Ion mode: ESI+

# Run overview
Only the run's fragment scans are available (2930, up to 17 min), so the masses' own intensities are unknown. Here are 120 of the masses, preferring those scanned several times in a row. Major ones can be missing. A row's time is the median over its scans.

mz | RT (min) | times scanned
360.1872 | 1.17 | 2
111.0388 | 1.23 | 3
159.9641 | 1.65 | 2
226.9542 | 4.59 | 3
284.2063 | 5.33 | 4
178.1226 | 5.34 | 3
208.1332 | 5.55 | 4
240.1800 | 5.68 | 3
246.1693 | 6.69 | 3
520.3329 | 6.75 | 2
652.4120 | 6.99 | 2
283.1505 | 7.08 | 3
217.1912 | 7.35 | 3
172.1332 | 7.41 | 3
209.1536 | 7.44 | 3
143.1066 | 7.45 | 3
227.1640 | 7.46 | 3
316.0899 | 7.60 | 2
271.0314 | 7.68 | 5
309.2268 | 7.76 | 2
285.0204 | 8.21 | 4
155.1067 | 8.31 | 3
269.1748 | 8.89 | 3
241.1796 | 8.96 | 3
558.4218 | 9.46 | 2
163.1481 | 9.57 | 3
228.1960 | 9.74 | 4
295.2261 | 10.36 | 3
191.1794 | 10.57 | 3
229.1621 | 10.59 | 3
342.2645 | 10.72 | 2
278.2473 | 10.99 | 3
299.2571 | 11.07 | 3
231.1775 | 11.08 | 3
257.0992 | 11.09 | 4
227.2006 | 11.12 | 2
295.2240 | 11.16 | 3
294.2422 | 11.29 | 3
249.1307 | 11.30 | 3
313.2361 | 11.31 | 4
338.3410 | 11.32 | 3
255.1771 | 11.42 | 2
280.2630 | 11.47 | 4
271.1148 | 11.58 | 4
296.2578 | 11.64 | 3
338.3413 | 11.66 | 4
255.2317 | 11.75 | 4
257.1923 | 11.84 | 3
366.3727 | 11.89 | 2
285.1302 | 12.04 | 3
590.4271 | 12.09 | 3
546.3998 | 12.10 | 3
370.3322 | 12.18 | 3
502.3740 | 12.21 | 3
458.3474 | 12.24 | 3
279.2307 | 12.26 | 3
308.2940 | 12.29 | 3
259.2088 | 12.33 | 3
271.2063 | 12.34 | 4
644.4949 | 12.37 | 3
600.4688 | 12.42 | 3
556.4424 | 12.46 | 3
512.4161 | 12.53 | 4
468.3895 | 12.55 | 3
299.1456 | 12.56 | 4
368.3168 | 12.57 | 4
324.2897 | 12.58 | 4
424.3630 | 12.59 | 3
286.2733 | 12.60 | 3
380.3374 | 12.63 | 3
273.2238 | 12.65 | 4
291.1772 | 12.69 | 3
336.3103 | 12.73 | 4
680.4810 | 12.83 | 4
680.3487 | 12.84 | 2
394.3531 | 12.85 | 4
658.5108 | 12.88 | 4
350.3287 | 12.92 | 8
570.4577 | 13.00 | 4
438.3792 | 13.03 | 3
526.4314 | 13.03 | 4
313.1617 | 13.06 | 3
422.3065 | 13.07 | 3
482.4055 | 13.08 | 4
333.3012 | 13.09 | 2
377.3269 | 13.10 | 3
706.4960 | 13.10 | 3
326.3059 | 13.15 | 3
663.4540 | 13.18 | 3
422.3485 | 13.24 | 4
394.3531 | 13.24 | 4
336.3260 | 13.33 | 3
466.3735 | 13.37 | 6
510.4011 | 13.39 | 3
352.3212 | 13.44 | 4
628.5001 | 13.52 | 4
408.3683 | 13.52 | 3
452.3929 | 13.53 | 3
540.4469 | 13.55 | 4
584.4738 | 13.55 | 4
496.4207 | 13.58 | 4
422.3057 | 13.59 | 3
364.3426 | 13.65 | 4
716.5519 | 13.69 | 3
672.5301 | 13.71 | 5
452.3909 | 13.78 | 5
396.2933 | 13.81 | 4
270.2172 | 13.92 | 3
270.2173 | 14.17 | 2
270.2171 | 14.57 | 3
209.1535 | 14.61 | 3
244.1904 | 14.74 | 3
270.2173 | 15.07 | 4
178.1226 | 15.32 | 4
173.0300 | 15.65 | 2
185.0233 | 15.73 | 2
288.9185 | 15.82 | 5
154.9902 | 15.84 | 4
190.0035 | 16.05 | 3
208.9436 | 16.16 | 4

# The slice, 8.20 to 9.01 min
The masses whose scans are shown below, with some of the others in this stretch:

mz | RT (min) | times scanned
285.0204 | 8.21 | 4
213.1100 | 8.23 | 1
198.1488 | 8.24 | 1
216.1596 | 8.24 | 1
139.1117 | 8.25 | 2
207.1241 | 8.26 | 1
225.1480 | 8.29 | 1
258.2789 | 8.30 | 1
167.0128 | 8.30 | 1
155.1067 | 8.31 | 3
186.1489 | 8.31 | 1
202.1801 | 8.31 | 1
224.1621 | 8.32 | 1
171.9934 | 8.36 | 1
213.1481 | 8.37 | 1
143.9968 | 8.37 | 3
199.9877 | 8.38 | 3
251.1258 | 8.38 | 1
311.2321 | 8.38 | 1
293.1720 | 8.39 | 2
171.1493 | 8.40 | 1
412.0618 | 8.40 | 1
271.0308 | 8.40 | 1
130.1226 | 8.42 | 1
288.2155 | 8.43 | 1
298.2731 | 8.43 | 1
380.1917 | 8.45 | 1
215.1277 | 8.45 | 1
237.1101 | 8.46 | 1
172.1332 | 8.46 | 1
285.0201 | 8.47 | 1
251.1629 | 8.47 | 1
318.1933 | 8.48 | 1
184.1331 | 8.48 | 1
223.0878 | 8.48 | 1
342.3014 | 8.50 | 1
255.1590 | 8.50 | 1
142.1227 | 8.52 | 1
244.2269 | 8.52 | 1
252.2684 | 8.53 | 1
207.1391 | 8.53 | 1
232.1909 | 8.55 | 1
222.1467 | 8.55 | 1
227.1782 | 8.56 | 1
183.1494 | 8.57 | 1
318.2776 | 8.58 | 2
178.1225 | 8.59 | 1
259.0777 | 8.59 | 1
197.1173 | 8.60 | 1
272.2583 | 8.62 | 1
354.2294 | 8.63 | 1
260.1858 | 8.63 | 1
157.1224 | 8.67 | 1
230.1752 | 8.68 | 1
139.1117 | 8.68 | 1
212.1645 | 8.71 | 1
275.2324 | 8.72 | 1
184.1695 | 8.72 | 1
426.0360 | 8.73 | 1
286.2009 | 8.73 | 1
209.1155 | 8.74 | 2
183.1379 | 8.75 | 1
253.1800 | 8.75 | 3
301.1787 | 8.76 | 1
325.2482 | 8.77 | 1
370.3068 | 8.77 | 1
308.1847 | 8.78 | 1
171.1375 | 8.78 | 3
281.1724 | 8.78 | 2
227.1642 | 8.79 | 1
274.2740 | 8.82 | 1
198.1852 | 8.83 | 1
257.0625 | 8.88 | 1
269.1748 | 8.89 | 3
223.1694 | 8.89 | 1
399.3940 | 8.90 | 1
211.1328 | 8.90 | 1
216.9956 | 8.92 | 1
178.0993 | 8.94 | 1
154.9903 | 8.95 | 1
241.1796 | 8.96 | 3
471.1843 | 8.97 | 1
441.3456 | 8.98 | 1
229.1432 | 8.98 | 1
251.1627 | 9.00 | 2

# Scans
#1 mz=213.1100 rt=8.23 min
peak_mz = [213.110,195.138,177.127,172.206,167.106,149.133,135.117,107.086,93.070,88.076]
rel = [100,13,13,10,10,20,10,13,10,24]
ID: Ion formula probably C9H18NaO4+. Another ion of the same compound would help confirm this.

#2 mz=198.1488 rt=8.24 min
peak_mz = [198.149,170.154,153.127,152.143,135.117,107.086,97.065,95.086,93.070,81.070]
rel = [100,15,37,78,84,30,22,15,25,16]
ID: Ion formula C11H20NO2+; adduct and structure open. Confidence 1.00.
Assigned peaks: 81.070 C6H9+ | 93.070 C7H9+ | 95.086 C7H11+ | 97.065 C6H9O+ | 107.086 C8H11+ | 135.117 C10H15+ | 152.143 C10H18N+ | 153.127 C10H17O+ | 170.154 C10H20NO+ | 198.149 precursor

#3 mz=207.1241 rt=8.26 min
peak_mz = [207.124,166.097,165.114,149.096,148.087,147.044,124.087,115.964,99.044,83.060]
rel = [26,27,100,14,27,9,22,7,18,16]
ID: Likely formula C10H14N4O ([M+H]+, ion C10H15N4O+). Confidence 0.78.
Assigned peaks: 83.060 C4H7N2+ | 124.087 C6H10N3+ | 148.087 C8H10N3+ | 165.114 C8H13N4+ | 166.097 C8H12N3O+ | 207.124 precursor

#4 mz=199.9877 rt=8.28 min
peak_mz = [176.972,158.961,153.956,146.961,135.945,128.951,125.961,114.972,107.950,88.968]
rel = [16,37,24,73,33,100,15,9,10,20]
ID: Reads as inorganic or metal-containing ion. Confidence 0.80.

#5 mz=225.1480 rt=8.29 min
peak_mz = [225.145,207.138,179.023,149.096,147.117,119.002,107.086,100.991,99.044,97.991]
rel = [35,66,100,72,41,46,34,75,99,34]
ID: Likely formula C13H20O3 ([M+H]+, ion C13H21O3+). Confidence 0.94.
Assigned peaks: 99.044 C5H7O2+ | 107.086 C8H11+ | 147.117 C11H15+ | 149.096 C10H13O+ | 207.138 C13H19O2+

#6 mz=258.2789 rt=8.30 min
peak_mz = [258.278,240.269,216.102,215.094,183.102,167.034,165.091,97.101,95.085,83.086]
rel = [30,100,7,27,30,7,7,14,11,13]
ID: Likely formula C16H35NO ([M+H]+, ion C16H36NO+). Confidence 0.96.
Structure candidates for C16H35NO [M+H]+, most likely first: 1-aminohexadecan-2-ol, CCCCCCCCCCCCCCC(O)CN (21%) | none of these (79%)
Assigned peaks: 83.086 C6H11+ | 95.085 C7H11+ | 97.101 C7H13+ | 240.269 C16H34N+ | 258.278 precursor

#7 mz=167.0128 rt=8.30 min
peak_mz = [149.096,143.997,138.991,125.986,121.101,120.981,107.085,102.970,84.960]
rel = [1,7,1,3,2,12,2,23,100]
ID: Reads as inorganic or metal-containing ion. Confidence 0.80.

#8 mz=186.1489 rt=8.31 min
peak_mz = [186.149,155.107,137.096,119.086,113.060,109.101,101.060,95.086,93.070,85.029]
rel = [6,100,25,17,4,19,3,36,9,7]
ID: Ion formula C10H20NO2+; adduct and structure open. Confidence 1.00.
Assigned peaks: 85.029 C4H5O2+ | 93.070 C7H9+ | 95.086 C7H11+ | 109.101 C8H13+ | 119.086 C9H11+ | 137.096 C9H13O+ | 155.107 C9H15O2+ | 186.149 precursor

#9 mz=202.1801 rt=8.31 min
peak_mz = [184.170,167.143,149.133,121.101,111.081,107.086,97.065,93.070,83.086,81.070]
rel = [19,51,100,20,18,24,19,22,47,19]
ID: Ion formula C11H24NO2+; adduct and structure open. Confidence 1.00.
Assigned peaks: 81.070 C6H9+ | 83.086 C6H11+ | 93.070 C7H9+ | 97.065 C6H9O+ | 107.086 C8H11+ | 111.081 C7H11O+ | 121.101 C9H13+ | 149.133 C11H17+ | 167.143 C11H19O+ | 184.170 C11H22NO+

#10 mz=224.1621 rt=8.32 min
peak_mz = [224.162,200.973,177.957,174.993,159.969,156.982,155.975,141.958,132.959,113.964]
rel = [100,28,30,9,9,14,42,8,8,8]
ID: Ion formula C11H23NNaO2+; adduct and structure open. Another ion of the same compound would help confirm this. Much of the strong signal is not assigned to this ion.

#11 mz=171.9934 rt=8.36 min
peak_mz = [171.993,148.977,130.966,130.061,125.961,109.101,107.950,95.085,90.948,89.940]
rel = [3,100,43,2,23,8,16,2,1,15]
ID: Reads as inorganic or metal-containing ion. Confidence 0.80.

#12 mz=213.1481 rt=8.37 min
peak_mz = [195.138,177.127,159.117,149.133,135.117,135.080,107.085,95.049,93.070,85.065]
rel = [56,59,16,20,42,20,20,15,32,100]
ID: Ion formula C12H21O3+; adduct and structure open. Confidence 0.99.
Assigned peaks: 85.065 C5H9O+ | 93.070 C7H9+ | 95.049 C6H7O+ | 107.085 C8H11+ | 135.080 C9H11O+ | 135.117 C10H15+ | 149.133 C11H17+ | 159.117 C12H15+ | 177.127 C12H17O+ | 195.138 C12H19O2+

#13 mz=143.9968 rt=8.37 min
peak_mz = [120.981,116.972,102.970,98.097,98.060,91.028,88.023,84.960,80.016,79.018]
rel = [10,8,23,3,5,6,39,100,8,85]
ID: By mass alone: 79.018 C5H3O+.

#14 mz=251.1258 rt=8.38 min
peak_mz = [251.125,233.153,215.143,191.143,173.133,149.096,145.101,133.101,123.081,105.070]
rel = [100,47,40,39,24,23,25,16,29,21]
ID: Likely formula C12H20O4 ([M+Na]+, ion C12H20NaO4+). Confidence 0.85.
Assigned peaks: 105.070 C8H9+ | 123.081 C8H11O+ | 133.101 C10H13+ | 145.101 C11H13+ | 149.096 C10H13O+ | 251.125 precursor

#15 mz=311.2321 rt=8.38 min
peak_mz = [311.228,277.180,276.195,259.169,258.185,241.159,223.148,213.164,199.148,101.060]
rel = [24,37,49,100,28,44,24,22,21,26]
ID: Neutral losses: H2O + NH3 to 276.195. By mass alone: 101.060 C5H9O2+. Ranked ion formulas (unconfirmed): C17H31N2O3+, score 0.34.

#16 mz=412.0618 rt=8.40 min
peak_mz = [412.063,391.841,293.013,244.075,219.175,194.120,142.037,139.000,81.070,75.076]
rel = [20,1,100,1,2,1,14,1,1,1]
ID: Ranked ion formulas (unconfirmed): C18H17Cl2FN3O3+, score 0.48.

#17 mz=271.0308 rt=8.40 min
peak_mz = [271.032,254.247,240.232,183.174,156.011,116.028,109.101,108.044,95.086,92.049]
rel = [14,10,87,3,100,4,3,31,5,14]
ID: [M+H]+ of C9H10N4O2S2; best candidate, uncertain: sulfamethizole, Cc1nnc(NS(=O)(=O)c2ccc(N)cc2)s1. Confidence 0.58. Class: Benzene and substituted derivatives.
Structure candidates for C9H10N4O2S2 [M+H]+, most likely first: sulfamethizole, Cc1nnc(NS(=O)(=O)c2ccc(N)cc2)s1 (58%) | none of these (42%)
Assigned peaks: 92.049 C6H6N+ | 95.086 C7H11+ | 108.044 C6H6NO+ | 116.028 C3H6N3S+ | 156.011 C6H6NO2S+ | 271.032 precursor

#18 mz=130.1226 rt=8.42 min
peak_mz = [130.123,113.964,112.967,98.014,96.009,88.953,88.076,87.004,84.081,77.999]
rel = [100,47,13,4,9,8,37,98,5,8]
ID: Likely formula C7H15NO ([M+H]+, ion C7H16NO+). Much of the strong signal is not assigned to this ion.

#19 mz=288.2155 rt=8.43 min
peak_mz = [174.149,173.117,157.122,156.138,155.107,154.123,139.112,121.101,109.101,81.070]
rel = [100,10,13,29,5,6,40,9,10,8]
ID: Ion formula C15H30NO4+; adduct and structure open. Confidence 0.99.
Assigned peaks: 81.070 C6H9+ | 109.101 C8H13+ | 121.101 C9H13+ | 139.112 C9H15O+ | 154.123 C9H16NO+ | 155.107 C9H15O2+ | 156.138 C9H18NO+ | 157.122 C9H17O2+ | 173.117 C9H17O3+ | 174.149 C9H20NO2+

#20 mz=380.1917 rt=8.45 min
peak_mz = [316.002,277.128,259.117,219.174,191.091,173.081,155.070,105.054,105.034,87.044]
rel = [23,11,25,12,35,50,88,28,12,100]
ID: [M+NH4]+ of C16H26O9; best candidate, uncertain: CC(O)CC(=O)OC(C)CC(=O)OC(C)CC(=O)OC(C)CC(=O)O. Confidence 0.70. Class: Carboxylic acids and derivatives.
Structure candidates for C16H26O9 [M+NH4]+, most likely first: CC(O)CC(=O)OC(C)CC(=O)OC(C)CC(=O)OC(C)CC(=O)O (70%) | none of these (30%)
Assigned peaks: 87.044 C4H7O2+ | 105.034 C7H5O+ | 105.054 C4H9O3+ | 155.070 C8H11O3+ | 173.081 C8H13O4+ | 191.091 C8H15O5+ | 219.174 C15H23O+ | 259.117 C12H19O6+ | 277.128 C12H21O7+

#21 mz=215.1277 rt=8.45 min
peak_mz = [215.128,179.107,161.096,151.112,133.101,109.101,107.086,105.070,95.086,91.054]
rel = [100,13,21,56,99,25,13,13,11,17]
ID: Tentatively the lipid FA 11:2;O2 (C11H18O4, [M+H]+). Confidence 0.61.
Assigned peaks: 91.054 C7H7+ | 95.086 C7H11+ | 105.070 C8H9+ | 107.086 C8H11+ | 109.101 C8H13+ | 133.101 C10H13+ | 151.112 C10H15O+ | 161.096 C11H13O+ | 179.107 C11H15O2+ | 215.128 precursor

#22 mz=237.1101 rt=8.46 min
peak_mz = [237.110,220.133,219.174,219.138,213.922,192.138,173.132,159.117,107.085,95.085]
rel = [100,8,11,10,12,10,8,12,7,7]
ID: Elutes with scan 21, and together they fit one molecule, C11H18O4, as [M+H]+ there and [M+Na]+ here. That would make the ion C11H18NaO4+.
Assigned peaks: 95.085 C7H11+ | 107.085 C8H11+ | 237.110 precursor

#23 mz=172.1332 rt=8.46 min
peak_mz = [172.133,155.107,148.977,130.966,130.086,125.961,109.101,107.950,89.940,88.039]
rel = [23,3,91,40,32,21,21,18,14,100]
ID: Ion formula C9H18NO2+; adduct and structure open. This scan alone may not settle the call. Much of the strong signal is not assigned to this ion.

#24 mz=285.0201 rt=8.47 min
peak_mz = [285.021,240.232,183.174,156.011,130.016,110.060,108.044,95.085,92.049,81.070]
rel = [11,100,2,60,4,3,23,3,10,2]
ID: Ion formula C10H10ClN4O2S+; adduct and structure open. This scan alone may not settle the call.

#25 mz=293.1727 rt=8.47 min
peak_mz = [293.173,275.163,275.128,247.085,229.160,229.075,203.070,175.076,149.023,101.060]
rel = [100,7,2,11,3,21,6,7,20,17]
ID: Ion formula probably C15H26NaO4+. This spectrum alone may not be enough to confirm it.

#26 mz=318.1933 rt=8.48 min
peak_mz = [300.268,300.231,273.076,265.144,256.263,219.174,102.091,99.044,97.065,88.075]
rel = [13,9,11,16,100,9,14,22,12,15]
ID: By mass alone: 102.091 C5H12NO+, 97.065 C6H9O+, 88.075 C4H10NO+.

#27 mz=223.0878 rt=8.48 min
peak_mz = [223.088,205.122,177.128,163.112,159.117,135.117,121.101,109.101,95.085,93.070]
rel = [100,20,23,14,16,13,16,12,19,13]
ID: By mass alone: 163.112 C11H15O+, 159.117 C12H15+, 135.117 C10H15+, 121.101 C9H13+, 109.101 C8H13+, 95.085 C7H11+, 93.070 C7H9+.

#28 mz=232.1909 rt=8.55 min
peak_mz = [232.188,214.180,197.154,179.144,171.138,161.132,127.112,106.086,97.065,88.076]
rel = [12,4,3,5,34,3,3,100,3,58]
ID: Likely N,N-bis(2-hydroxyethyl)octanamide, CCCCCCCC(=O)N(CCO)CCO (C12H25NO3, [M+H]+). Confidence 0.78. Class: Fatty Acyls.
Structure candidates for C12H25NO3 [M+H]+, most likely first: N,N-bis(2-hydroxyethyl)octanamide, CCCCCCCC(=O)N(CCO)CCO (78%) | none of these (22%)
Assigned peaks: 88.076 C4H10NO+ | 106.086 C4H12NO2+ from *N(CCO)CCO | 171.138 C10H19O2+ | 179.144 C12H19O+ | 214.180 C12H24NO2+ | 232.188 precursor

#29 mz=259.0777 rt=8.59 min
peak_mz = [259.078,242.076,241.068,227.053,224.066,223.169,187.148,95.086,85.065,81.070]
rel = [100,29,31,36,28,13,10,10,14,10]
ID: Neutral losses: H2O to 241.068, CH4O to 227.053. Ranked ion formulas (unconfirmed): C15H15O2S+, score 0.73; C9H16NaO7+, score 0.11. Assuming C15H15O2S+: fragment formulas: 241.068 C15H13OS+, 227.053 C14H11OS+, 95.086 C7H11+, 85.065 C5H9O+, 81.070 C6H9+.

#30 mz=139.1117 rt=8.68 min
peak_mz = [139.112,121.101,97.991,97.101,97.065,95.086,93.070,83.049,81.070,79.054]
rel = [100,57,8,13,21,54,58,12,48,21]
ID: Ion formula C9H15O+; adduct and structure open. Confidence 1.00.
Assigned peaks: 79.054 C6H7+ | 81.070 C6H9+ | 83.049 C5H7O+ | 93.070 C7H9+ | 95.086 C7H11+ | 97.065 C6H9O+ | 97.101 C7H13+ | 121.101 C9H13+ | 139.112 precursor

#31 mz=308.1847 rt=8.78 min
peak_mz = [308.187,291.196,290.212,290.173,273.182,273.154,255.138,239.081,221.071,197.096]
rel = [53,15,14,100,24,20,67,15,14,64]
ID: No annotation.

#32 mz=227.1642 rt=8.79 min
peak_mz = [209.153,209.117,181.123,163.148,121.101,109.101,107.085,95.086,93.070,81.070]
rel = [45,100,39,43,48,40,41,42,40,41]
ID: Likely formula C13H22O3 ([M+H]+, ion C13H23O3+). Confidence 0.84.
Assigned peaks: 81.070 C6H9+ | 93.070 C7H9+ | 95.086 C7H11+ | 107.085 C8H11+ | 109.101 C8H13+ | 121.101 C9H13+ | 163.148 C12H19+ | 181.123 C11H17O2+ | 209.153 C13H21O2+

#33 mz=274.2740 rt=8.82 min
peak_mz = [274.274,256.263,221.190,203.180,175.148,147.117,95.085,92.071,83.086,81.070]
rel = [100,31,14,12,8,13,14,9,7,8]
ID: Ion formula C16H36NO2+; adduct and structure open. Confidence 0.94.
Assigned peaks: 81.070 C6H9+ | 83.086 C6H11+ | 92.071 C3H10NO2+ | 95.085 C7H11+ | 256.263 C16H34NO+ | 274.274 precursor

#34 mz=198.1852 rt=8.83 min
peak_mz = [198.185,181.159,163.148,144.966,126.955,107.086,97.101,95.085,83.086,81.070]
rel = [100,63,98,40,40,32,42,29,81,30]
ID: Ion formula C12H24NO+; adduct and structure open. Confidence 1.00.
Assigned peaks: 81.070 C6H9+ | 83.086 C6H11+ | 95.085 C7H11+ | 97.101 C7H13+ | 107.086 C8H11+ | 163.148 C12H19+ | 181.159 C12H21O+ | 198.185 precursor

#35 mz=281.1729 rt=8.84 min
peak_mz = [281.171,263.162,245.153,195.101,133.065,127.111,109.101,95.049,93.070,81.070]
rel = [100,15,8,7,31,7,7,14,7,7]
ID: Neutral losses: H2O to 263.162, 2 H2O to 245.153. Ranked ion formulas (unconfirmed): C10H26N4O3P+, score 0.55. If right, neutral C10H25N4O3P, [M+H]+. Assuming C10H26N4O3P+: peaks explained: 109.101 C8H13+, 93.070 C7H9+, 81.070 C6H9+.

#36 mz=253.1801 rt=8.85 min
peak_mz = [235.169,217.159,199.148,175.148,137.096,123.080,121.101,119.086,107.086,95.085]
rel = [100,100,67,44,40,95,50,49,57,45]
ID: Likely formula C15H24O3 ([M+H]+, ion C15H25O3+). Confidence 0.87.
Assigned peaks: 95.085 C7H11+ | 107.086 C8H11+ | 119.086 C9H11+ | 121.101 C9H13+ | 123.080 C8H11O+ | 137.096 C9H13O+ | 175.148 C13H19+ | 199.148 C15H19+ | 217.159 C15H21O+ | 235.169 C15H23O2+

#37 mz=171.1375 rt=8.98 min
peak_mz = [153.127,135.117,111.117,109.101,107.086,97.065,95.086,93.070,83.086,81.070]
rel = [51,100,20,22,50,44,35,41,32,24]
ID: Likely formula C10H18O2 ([M+H]+, ion C10H19O2+). Confidence 0.96.
Structure candidates for C10H18O2 [M+H]+, most likely first: 3-propan-2-ylheptane-2,6-dione, CC(=O)CCC(C(C)=O)C(C)C (21%) | delta-Decalactone, CCCCCC1CCCC(=O)O1 (8%) | decane-2,9-dione, CC(=O)CCCCCCC(C)=O (4%) | none of these (67%)
Assigned peaks: 81.070 C6H9+ | 83.086 C6H11+ | 93.070 C7H9+ | 95.086 C7H11+ | 97.065 C6H9O+ | 107.086 C8H11+ | 109.101 C8H13+ | 111.117 C8H15+ | 135.117 C10H15+ | 153.127 C10H17O+

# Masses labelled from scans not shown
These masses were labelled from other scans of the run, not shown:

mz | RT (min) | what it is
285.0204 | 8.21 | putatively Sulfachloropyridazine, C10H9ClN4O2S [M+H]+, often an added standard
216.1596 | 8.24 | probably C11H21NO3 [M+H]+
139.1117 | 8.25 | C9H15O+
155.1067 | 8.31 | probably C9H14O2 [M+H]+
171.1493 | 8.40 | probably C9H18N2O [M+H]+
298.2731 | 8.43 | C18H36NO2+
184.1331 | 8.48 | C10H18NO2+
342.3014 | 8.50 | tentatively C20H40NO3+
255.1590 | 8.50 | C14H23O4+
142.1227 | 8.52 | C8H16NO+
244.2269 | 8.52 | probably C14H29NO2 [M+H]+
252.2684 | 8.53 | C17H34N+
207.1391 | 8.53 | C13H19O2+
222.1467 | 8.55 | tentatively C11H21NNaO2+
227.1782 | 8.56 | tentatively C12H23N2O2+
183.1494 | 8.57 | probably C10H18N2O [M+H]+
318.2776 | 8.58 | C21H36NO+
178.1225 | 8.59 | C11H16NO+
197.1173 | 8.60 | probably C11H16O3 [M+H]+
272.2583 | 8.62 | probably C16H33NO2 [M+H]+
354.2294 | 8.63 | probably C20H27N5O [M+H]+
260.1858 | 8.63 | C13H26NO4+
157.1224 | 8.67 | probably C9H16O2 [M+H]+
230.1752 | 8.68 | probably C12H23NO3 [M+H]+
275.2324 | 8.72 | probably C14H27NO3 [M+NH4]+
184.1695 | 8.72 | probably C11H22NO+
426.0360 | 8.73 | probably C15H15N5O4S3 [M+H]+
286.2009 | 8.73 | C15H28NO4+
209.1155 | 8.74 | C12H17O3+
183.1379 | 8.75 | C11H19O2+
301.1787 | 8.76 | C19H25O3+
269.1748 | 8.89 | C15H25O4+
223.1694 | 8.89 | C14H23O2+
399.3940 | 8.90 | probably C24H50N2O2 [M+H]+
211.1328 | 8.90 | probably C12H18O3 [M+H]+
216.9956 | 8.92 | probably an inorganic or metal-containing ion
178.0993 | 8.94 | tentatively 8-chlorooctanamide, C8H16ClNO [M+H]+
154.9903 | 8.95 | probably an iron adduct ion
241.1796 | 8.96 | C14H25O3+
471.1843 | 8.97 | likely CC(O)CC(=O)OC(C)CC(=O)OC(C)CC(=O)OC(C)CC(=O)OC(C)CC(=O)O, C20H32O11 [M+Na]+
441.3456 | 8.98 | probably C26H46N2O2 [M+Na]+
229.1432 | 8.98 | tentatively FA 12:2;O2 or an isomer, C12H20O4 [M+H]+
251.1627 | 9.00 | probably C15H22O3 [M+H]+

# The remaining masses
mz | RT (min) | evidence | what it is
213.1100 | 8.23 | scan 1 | tentatively C9H18NaO4+
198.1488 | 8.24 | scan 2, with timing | probably [M+H-H2O]+ of the molecule that gives 216.1596 (C11H21NO3)
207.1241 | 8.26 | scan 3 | probably C10H14N4O [M+H]+
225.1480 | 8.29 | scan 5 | probably C13H20O3 [M+H]+
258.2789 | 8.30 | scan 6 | probably C16H35NO [M+H]+
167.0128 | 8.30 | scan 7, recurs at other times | probably an inorganic or metal-containing ion (perhaps background, or a peak's tail)
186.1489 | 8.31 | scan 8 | C10H20NO2+
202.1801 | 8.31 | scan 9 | C11H24NO2+
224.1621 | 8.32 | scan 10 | probably C11H23NNaO2+ (the spectrum may be mixed)
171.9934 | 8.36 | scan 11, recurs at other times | probably an inorganic or metal-containing ion (perhaps background, or a peak's tail)
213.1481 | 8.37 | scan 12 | C12H21O3+
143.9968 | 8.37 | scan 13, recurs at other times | unassigned (perhaps background, or a peak's tail)
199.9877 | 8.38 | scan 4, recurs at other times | probably an inorganic or metal-containing ion (perhaps background, or a peak's tail)
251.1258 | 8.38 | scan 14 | probably C12H20O4 [M+Na]+
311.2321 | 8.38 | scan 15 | unassigned
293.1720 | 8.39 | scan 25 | tentatively C15H26NaO4+
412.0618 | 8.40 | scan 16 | unassigned
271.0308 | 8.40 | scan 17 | tentatively sulfamethizole, C9H10N4O2S2 [M+H]+, often an added standard
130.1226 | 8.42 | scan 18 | probably C7H15NO [M+H]+ (the spectrum may be mixed)
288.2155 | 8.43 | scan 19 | C15H30NO4+
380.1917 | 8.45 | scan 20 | tentatively CC(O)CC(=O)OC(C)CC(=O)OC(C)CC(=O)OC(C)CC(=O)O, C16H26O9 [M+NH4]+
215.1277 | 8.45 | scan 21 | tentatively FA 11:2;O2, C11H18O4 [M+H]+
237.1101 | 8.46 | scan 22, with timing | probably [M+Na]+ of the molecule that gives 215.1277 (tentatively FA 11:2;O2)
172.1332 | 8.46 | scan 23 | probably C9H18NO2+ (the spectrum may be mixed)
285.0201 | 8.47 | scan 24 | probably C10H10ClN4O2S+
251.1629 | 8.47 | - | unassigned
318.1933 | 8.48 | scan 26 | unassigned
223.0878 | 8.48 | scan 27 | unassigned
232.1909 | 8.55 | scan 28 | likely N,N-bis(2-hydroxyethyl)octanamide, C12H25NO3 [M+H]+, usually a lab contaminant
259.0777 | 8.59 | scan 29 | unassigned
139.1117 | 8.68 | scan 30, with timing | probably [M+H-H2O]+ of the molecule that gives 157.1224 (C9H16O2)
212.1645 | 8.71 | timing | probably [M+H-H2O]+ of the molecule that gives 230.1752 (C12H23NO3)
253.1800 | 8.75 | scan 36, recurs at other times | probably C15H24O3 [M+H]+ (perhaps background, or a peak's tail)
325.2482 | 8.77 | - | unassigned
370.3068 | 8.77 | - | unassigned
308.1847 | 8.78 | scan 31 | unassigned
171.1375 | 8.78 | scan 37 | probably C10H18O2 [M+H]+
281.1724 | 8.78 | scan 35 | unassigned
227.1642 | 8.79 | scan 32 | probably C13H22O3 [M+H]+
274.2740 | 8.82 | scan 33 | C16H36NO2+
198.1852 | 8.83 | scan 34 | C12H24NO+
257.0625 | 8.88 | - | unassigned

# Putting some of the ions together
- At 8.24 min, 2 masses probably come from one molecule, C11H21NO3: 216.1596 [M+H]+ and 198.1488 [M+H-H2O]+.
- At 8.45 min, 2 masses probably come from one molecule, tentatively FA 11:2;O2 (C11H18O4): 215.1277 [M+H]+ and 237.1101 [M+Na]+.
- At 8.67 min, 2 masses probably come from one molecule, C9H16O2: 157.1224 [M+H]+ and 139.1117 [M+H-H2O]+.
- At 8.68 min, 2 masses probably come from one molecule, C12H23NO3: 230.1752 [M+H]+ and 212.1645 [M+H-H2O]+.